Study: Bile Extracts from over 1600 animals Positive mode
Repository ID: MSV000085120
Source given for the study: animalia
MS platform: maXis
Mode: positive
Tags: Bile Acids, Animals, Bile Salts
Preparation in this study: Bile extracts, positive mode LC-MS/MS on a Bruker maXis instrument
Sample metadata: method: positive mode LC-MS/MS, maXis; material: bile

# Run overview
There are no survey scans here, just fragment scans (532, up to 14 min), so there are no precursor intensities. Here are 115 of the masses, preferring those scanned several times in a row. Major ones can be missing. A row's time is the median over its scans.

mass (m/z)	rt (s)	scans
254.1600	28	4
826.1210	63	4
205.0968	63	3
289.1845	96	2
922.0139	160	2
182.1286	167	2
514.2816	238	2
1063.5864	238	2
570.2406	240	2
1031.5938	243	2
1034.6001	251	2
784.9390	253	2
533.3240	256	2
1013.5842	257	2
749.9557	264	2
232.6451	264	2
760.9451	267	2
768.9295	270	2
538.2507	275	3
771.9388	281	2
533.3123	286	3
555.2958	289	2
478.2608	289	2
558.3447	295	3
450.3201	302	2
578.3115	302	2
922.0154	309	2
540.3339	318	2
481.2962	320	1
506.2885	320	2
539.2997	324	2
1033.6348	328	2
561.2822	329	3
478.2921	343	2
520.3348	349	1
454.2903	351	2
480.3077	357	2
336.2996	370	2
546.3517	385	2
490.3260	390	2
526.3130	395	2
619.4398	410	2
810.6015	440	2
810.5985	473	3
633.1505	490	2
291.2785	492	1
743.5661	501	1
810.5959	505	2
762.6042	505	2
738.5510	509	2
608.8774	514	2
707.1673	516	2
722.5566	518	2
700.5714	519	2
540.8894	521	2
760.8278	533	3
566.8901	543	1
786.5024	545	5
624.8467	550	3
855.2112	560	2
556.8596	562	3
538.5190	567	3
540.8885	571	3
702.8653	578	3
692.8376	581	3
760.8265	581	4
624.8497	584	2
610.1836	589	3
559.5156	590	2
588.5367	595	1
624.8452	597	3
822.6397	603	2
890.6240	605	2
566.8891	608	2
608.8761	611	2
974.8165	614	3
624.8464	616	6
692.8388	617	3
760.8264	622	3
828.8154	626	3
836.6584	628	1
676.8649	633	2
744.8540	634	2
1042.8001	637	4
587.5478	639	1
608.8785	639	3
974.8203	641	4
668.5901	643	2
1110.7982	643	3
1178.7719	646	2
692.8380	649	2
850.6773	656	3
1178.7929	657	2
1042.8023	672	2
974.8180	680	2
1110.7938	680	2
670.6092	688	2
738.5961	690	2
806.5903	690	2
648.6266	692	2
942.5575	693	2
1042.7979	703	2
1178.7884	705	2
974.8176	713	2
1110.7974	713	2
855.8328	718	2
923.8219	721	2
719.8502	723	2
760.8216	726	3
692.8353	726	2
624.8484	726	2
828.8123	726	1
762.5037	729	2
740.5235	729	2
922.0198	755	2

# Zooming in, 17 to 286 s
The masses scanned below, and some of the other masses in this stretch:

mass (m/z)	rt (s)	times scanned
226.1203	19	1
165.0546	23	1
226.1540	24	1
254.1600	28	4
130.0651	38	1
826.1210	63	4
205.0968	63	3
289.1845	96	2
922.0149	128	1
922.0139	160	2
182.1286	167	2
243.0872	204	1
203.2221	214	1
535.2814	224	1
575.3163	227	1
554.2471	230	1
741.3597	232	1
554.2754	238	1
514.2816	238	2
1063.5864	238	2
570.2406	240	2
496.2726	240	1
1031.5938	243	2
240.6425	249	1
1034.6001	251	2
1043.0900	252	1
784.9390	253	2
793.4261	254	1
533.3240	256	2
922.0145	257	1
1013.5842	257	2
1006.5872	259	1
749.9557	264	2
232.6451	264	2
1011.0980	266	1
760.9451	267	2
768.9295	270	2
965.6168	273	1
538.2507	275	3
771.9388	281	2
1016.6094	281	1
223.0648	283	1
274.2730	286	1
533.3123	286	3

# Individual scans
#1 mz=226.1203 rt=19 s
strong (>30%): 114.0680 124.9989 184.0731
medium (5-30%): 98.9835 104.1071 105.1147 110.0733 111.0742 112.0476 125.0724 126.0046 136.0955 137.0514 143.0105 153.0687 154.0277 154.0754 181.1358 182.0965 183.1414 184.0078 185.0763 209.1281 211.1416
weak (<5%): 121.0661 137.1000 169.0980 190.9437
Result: Best ion formula, uncertain: C8H21NO4P+. This spectrum alone may not be enough to confirm it. (p = 0.78).
Assigned peaks: 184.0731: C5H15NO4P+ (C3H6 lost) | 169.0980: C6H18O3P+ (C2H3NO lost) | 124.9989: C2H6O4P+ (C6H15N lost) | 104.1071: C5H14NO+ (C3H7O3P lost) | 98.9835: H4O4P+ (C8H17N lost)

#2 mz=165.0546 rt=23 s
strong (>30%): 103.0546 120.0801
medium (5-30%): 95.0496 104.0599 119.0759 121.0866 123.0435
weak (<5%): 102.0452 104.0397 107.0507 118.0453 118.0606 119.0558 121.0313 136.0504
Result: Fragments with one fitting formula: 103.0546 C8H7+, 95.0496 C6H7O+.

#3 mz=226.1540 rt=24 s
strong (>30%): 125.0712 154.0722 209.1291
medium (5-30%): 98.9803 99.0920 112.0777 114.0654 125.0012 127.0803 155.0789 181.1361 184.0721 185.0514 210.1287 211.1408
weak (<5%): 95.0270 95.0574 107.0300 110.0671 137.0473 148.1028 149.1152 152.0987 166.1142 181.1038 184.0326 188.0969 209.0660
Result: Ion C11H20N3O2+, likely [M+H]+ of C11H19N3O2; structure open. This scan alone may not settle the call. (p = 0.79).
Assigned peaks: 209.1291: C11H17N2O2+ (NH3 lost) | 125.0712: C6H9N2O+ (C5H11NO lost) | 114.0654: C4H8N3O+ (C7H12O lost) | 99.0920: C5H11N2+ (C6H9NO2 lost)

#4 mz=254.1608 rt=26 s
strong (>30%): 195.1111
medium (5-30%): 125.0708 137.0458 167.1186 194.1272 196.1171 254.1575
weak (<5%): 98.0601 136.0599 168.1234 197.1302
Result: [M+H]+ of C11H19N5O2; a weak lead is Verpacamide A, NC(N)=NCCCC1NC(=O)C2CCCN2C1=O or something close to it. (p = 0.58). Class: Carboxylic acids and derivatives.
Assigned peaks: 195.1111: C8H13N5O+• | 194.1272: C10H16N3O+ (CH4N2O lost) | 167.1186: C9H15N2O+ (C2H5N3O lost) | 137.0458: C5H5N4O+ (C6H15NO lost) | 125.0708: C6H9N2O+ (C5H11N3O lost)

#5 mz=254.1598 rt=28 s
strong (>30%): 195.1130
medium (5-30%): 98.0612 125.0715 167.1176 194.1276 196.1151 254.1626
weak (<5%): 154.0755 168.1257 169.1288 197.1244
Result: [M+H]+ of C11H19N5O2; a weak lead is Verpacamide A, NC(N)=NCCCC1NC(=O)C2CCCN2C1=O or something close to it. (p = 0.68).
Assigned peaks: 254.1626: precursor | 195.1130: C10H15N2O2+ (CH5N3 lost) | 194.1276: C10H16N3O+ (CH4N2O lost) | 167.1176: C9H15N2O+ (C2H5N3O lost) | 125.0715: C6H9N2O+ (C5H11N3O lost)

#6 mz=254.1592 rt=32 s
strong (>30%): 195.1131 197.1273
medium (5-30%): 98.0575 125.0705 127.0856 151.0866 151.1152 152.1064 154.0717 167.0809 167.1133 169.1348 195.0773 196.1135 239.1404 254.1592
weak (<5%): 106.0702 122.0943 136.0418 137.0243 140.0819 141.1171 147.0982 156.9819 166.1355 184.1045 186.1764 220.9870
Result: [M+H]+ of C11H19N5O2; a weak lead is Verpacamide A, NC(N)=NCCCC1NC(=O)C2CCCN2C1=O or something close to it. This scan alone may not settle the call. (p = 0.58).
Assigned peaks: 254.1592: precursor | 197.1273: C10H17N2O2+ (CH3N3 lost) | 195.1131: C10H15N2O2+ (CH5N3 lost) | 167.0809: C8H11N2O2+ (C3H9N3 lost) | 154.0717: C5H8N5O+ (C6H12O lost) | 152.1064: C9H14NO+ (C2H6N4O lost) | 151.0866: C8H11N2O+ (C3H9N3O lost) | 127.0856: C6H11N2O+ (C5H9N3O lost) | 125.0705: C6H9N2O+ (C5H11N3O lost)

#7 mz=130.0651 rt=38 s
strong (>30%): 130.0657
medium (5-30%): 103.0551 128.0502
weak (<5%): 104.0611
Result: The ion is C9H8N+. (p = 1.00).
Assigned peaks: 130.0657: precursor | 103.0551: C8H7+ (HCN lost)

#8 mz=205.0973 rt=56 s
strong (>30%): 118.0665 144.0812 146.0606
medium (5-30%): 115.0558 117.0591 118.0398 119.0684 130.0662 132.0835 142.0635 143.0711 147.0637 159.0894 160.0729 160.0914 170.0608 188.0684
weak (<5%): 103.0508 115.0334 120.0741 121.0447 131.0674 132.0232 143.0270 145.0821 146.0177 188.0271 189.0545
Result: The ion is C11H13N2O2+. This scan alone may not settle the call.

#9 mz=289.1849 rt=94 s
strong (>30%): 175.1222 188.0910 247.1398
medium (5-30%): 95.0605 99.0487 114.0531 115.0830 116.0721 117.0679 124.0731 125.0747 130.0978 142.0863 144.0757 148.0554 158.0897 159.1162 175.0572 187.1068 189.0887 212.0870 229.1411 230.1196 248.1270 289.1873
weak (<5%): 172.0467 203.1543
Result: Neutral losses: C3H6 to 247.1398. Fragments with one fitting formula: 144.0757 C5H10N3O2+.

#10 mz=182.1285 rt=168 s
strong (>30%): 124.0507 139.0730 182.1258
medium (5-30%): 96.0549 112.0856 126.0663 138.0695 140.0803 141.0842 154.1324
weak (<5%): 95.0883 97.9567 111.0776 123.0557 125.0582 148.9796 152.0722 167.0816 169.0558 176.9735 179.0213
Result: Best ion formula, uncertain: C9H16N3O+. This spectrum alone may not be enough to confirm it. (p = 0.74).
Assigned peaks: 139.0730: C6H9N3O+• | 126.0663: C5H8N3O+ (C4H8 lost) | 124.0507: C5H6N3O+ (C4H10 lost) | 96.0549: C4H6N3+ (C5H10O lost)

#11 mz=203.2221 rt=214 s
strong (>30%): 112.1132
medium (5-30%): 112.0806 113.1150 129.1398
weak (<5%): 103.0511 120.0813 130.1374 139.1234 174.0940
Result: Best ion formula, uncertain: C10H27N4+. Much of the strong signal is not assigned to this ion.

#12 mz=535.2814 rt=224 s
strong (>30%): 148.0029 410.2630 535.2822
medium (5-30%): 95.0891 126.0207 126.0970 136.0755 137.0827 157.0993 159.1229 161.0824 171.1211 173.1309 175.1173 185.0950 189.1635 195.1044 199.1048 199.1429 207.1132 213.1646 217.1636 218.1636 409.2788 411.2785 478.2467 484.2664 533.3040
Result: Fragments with one fitting formula: 159.1229 C6H15N4O+.

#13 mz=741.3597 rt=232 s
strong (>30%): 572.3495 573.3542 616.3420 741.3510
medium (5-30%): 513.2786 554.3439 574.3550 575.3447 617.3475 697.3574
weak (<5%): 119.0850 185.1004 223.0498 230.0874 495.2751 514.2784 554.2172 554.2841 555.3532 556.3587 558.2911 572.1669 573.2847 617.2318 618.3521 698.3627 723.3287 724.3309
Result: Formula candidates: C39H53N2O12+ 0.08.

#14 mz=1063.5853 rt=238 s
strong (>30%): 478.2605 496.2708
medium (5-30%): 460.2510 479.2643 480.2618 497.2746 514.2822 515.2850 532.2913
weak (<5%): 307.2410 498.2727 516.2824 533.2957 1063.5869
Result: Best ion formula, uncertain: C52H91N2O16S2+. Another ion of the same compound would help confirm this. (p = 0.74)

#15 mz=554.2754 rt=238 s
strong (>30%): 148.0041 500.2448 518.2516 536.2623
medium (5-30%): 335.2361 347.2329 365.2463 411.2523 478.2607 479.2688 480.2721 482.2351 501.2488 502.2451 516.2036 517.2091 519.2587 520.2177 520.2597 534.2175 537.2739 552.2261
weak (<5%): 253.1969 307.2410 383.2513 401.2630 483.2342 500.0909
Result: [M+Na]+ of C26H45NO8S; a weak lead is CC(CC(O)C(=O)NCCS(=O)(=O)O)C1CCC2C3C(O)CC4CC(O)CCC4(C)C3CC(O)C12C or something close to it. (p = 0.51).
Ranked candidates for C26H45NO8S [M+Na]+: CC(CC(O)C(=O)NCCS(=O)(=O)O)C1CCC2C3C(O)CC4CC(O)CCC4(C)C3CC(O)C12C 39% | CC(CC(O)C(=O)NCCS(=O)(=O)O)C1CC(O)C2C3C(O)CC4CC(O)CCC4(C)C3CCC12C 5% | not listed 56%
Assigned peaks: 537.2739: C26H44NNaO7S+• | 536.2623: C26H43NNaO7S+ (H2O lost) | 480.2721: C24H43NNaO5S+ (C2H2O3 lost) | 479.2688: C23H43O8S+ (C3H2NNa lost) | 148.0041: C2H7NNaO3S+

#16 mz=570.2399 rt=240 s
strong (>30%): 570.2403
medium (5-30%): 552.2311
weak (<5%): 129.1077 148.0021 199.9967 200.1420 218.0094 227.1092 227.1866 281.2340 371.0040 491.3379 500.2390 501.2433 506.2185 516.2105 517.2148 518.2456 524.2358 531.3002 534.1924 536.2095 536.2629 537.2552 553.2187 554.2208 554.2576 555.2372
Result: Neutral losses: H2O to 552.2311, CH2O2 to 524.2358, 3 H2O to 516.2105. Formula candidates: C29H36N3O9+ 0.22.

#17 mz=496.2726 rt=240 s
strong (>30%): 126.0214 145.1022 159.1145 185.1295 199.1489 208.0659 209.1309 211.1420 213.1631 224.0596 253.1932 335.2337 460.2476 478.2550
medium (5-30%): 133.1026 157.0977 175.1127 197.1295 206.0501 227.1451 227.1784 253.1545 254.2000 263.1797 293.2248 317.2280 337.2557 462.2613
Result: The ion is C26H42NO6S+.

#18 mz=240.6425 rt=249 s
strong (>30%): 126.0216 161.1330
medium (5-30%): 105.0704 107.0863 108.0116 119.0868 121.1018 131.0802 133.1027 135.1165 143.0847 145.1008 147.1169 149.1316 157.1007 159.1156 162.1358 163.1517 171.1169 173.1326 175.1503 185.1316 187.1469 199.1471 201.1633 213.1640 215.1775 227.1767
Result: Unknown.

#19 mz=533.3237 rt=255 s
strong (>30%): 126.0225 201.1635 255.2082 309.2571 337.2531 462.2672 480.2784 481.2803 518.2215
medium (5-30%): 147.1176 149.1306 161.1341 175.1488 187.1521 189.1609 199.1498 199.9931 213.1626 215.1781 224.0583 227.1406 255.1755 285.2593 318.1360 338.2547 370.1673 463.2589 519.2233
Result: Tentatively CC(CC(O)C(=O)NCCS(=O)(=O)O)C1CCC2C3C(O)CC4CC(O)CCC4(C)C3CCC12C (C26H45NO7S, [M+NH4]+). (p = 0.57).
Ranked candidates for C26H45NO7S [M+NH4]+: CC(CC(O)C(=O)NCCS(=O)(=O)O)C1CCC2C3C(O)CC4CC(O)CCC4(C)C3CCC12C 57% | CC(O)(CCC(=O)NCCS(=O)(=O)O)C1CCC2C3C(O)CC4CC(O)CCC4(C)C3CCC21C (in silico) 3% | not listed 40%
Assigned peaks: 480.2784: C26H42NO5S+ (2 H2O + NH3 lost) | 462.2672: C26H40NO4S+ | 318.1360: C14H24NO5S+ | 309.2571: C23H33+ | 255.1755: C18H23O+ | 224.0583: C7H14NO5S+ | 215.1781: C16H23+ | 213.1626: C16H21+ | 201.1635: C15H21+ | 187.1521: C11H23S+ | 175.1488: C13H19+ | 147.1176: C11H15+ | 126.0225: C2H8NO3S+

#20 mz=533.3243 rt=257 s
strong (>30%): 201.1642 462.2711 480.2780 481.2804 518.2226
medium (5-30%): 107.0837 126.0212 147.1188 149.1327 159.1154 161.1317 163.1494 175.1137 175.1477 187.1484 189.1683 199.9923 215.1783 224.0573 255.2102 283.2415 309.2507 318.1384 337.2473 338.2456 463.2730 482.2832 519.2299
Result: Tentatively CC(CC(O)C(=O)NCCS(=O)(=O)O)C1CCC2C3C(O)CC4CC(O)CCC4(C)C3CCC12C (C26H45NO7S, [M+NH4]+). (p = 0.57).
Ranked candidates for C26H45NO7S [M+NH4]+: CC(CC(O)C(=O)NCCS(=O)(=O)O)C1CCC2C3C(O)CC4CC(O)CCC4(C)C3CCC12C 57% | CC(O)(CCC(=O)NCCS(=O)(=O)O)C1CCC2C3C(O)CC4CC(O)CCC4(C)C3CCC21C (in silico) 3% | not listed 40%
Assigned peaks: 480.2780: C26H42NO5S+ (2 H2O + NH3 lost) | 338.2456: C23H32NO+ | 337.2473: C19H33N2O3+ (C7H16O4S lost) | 318.1384: C14H24NO5S+ | 283.2415: C21H31+ | 255.2102: C19H27+ | 224.0573: C7H14NO5S+ | 215.1783: C16H23+ | 201.1642: C15H21+ | 187.1484: C14H19+ | 175.1477: C13H19+ | 161.1317: C12H17+ | 149.1327: C11H17+ | 126.0212: C2H8NO3S+

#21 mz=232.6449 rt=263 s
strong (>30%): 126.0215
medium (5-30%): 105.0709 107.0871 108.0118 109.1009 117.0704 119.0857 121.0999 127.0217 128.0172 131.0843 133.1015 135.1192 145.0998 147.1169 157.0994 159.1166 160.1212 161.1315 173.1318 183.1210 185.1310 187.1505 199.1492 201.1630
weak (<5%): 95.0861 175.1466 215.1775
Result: Unassigned.

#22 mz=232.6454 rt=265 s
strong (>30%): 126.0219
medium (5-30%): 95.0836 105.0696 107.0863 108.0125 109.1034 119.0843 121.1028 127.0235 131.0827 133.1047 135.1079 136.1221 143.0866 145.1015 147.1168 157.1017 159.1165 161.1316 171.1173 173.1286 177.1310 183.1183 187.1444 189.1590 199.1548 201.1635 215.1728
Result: Not annotated.

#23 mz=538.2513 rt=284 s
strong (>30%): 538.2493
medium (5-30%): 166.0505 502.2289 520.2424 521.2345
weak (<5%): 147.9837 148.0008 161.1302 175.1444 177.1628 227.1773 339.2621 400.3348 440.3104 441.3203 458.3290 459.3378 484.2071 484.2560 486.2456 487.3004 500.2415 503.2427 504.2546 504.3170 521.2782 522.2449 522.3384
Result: Neutral losses: H2O to 520.2424, 2 H2O to 502.2289. Formula candidates: C27H37N3NaO7+ 0.20.

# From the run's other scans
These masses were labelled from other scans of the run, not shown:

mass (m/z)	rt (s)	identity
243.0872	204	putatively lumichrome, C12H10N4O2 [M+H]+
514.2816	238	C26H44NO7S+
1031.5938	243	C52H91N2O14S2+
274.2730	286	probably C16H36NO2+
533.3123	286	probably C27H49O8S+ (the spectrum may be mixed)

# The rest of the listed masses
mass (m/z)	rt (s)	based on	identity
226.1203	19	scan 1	tentatively C8H21NO4P+
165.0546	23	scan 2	unknown
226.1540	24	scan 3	probably C11H19N3O2 [M+H]+
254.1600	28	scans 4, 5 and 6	tentatively Verpacamide A or an isomer, C11H19N5O2 [M+H]+
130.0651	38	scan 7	C9H8N+
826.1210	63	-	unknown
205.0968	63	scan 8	probably C11H13N2O2+
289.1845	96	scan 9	unknown
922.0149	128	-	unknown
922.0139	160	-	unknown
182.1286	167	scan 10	tentatively C9H16N3O+
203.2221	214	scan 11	tentatively C10H27N4+ (the spectrum may be mixed)
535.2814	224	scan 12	unknown
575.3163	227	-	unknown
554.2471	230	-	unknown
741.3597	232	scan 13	unknown
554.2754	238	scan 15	tentatively CC(CC(O)C(=O)NCCS(=O)(=O)O)C1CCC2C3C(O)CC4CC(O)CCC4(C)C3CC(O)C12C or an isomer, C26H45NO8S [M+Na]+
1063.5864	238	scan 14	tentatively C52H91N2O16S2+
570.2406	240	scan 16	unknown
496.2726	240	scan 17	probably C26H42NO6S+
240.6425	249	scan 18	unknown
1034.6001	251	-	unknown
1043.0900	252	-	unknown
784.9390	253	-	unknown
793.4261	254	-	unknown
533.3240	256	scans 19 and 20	tentatively CC(CC(O)C(=O)NCCS(=O)(=O)O)C1CCC2C3C(O)CC4CC(O)CCC4(C)C3CCC12C, C26H45NO7S [M+NH4]+
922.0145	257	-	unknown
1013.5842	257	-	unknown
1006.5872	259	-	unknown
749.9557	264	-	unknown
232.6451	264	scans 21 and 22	unknown
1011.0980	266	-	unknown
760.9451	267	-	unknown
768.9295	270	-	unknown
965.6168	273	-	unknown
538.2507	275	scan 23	unknown
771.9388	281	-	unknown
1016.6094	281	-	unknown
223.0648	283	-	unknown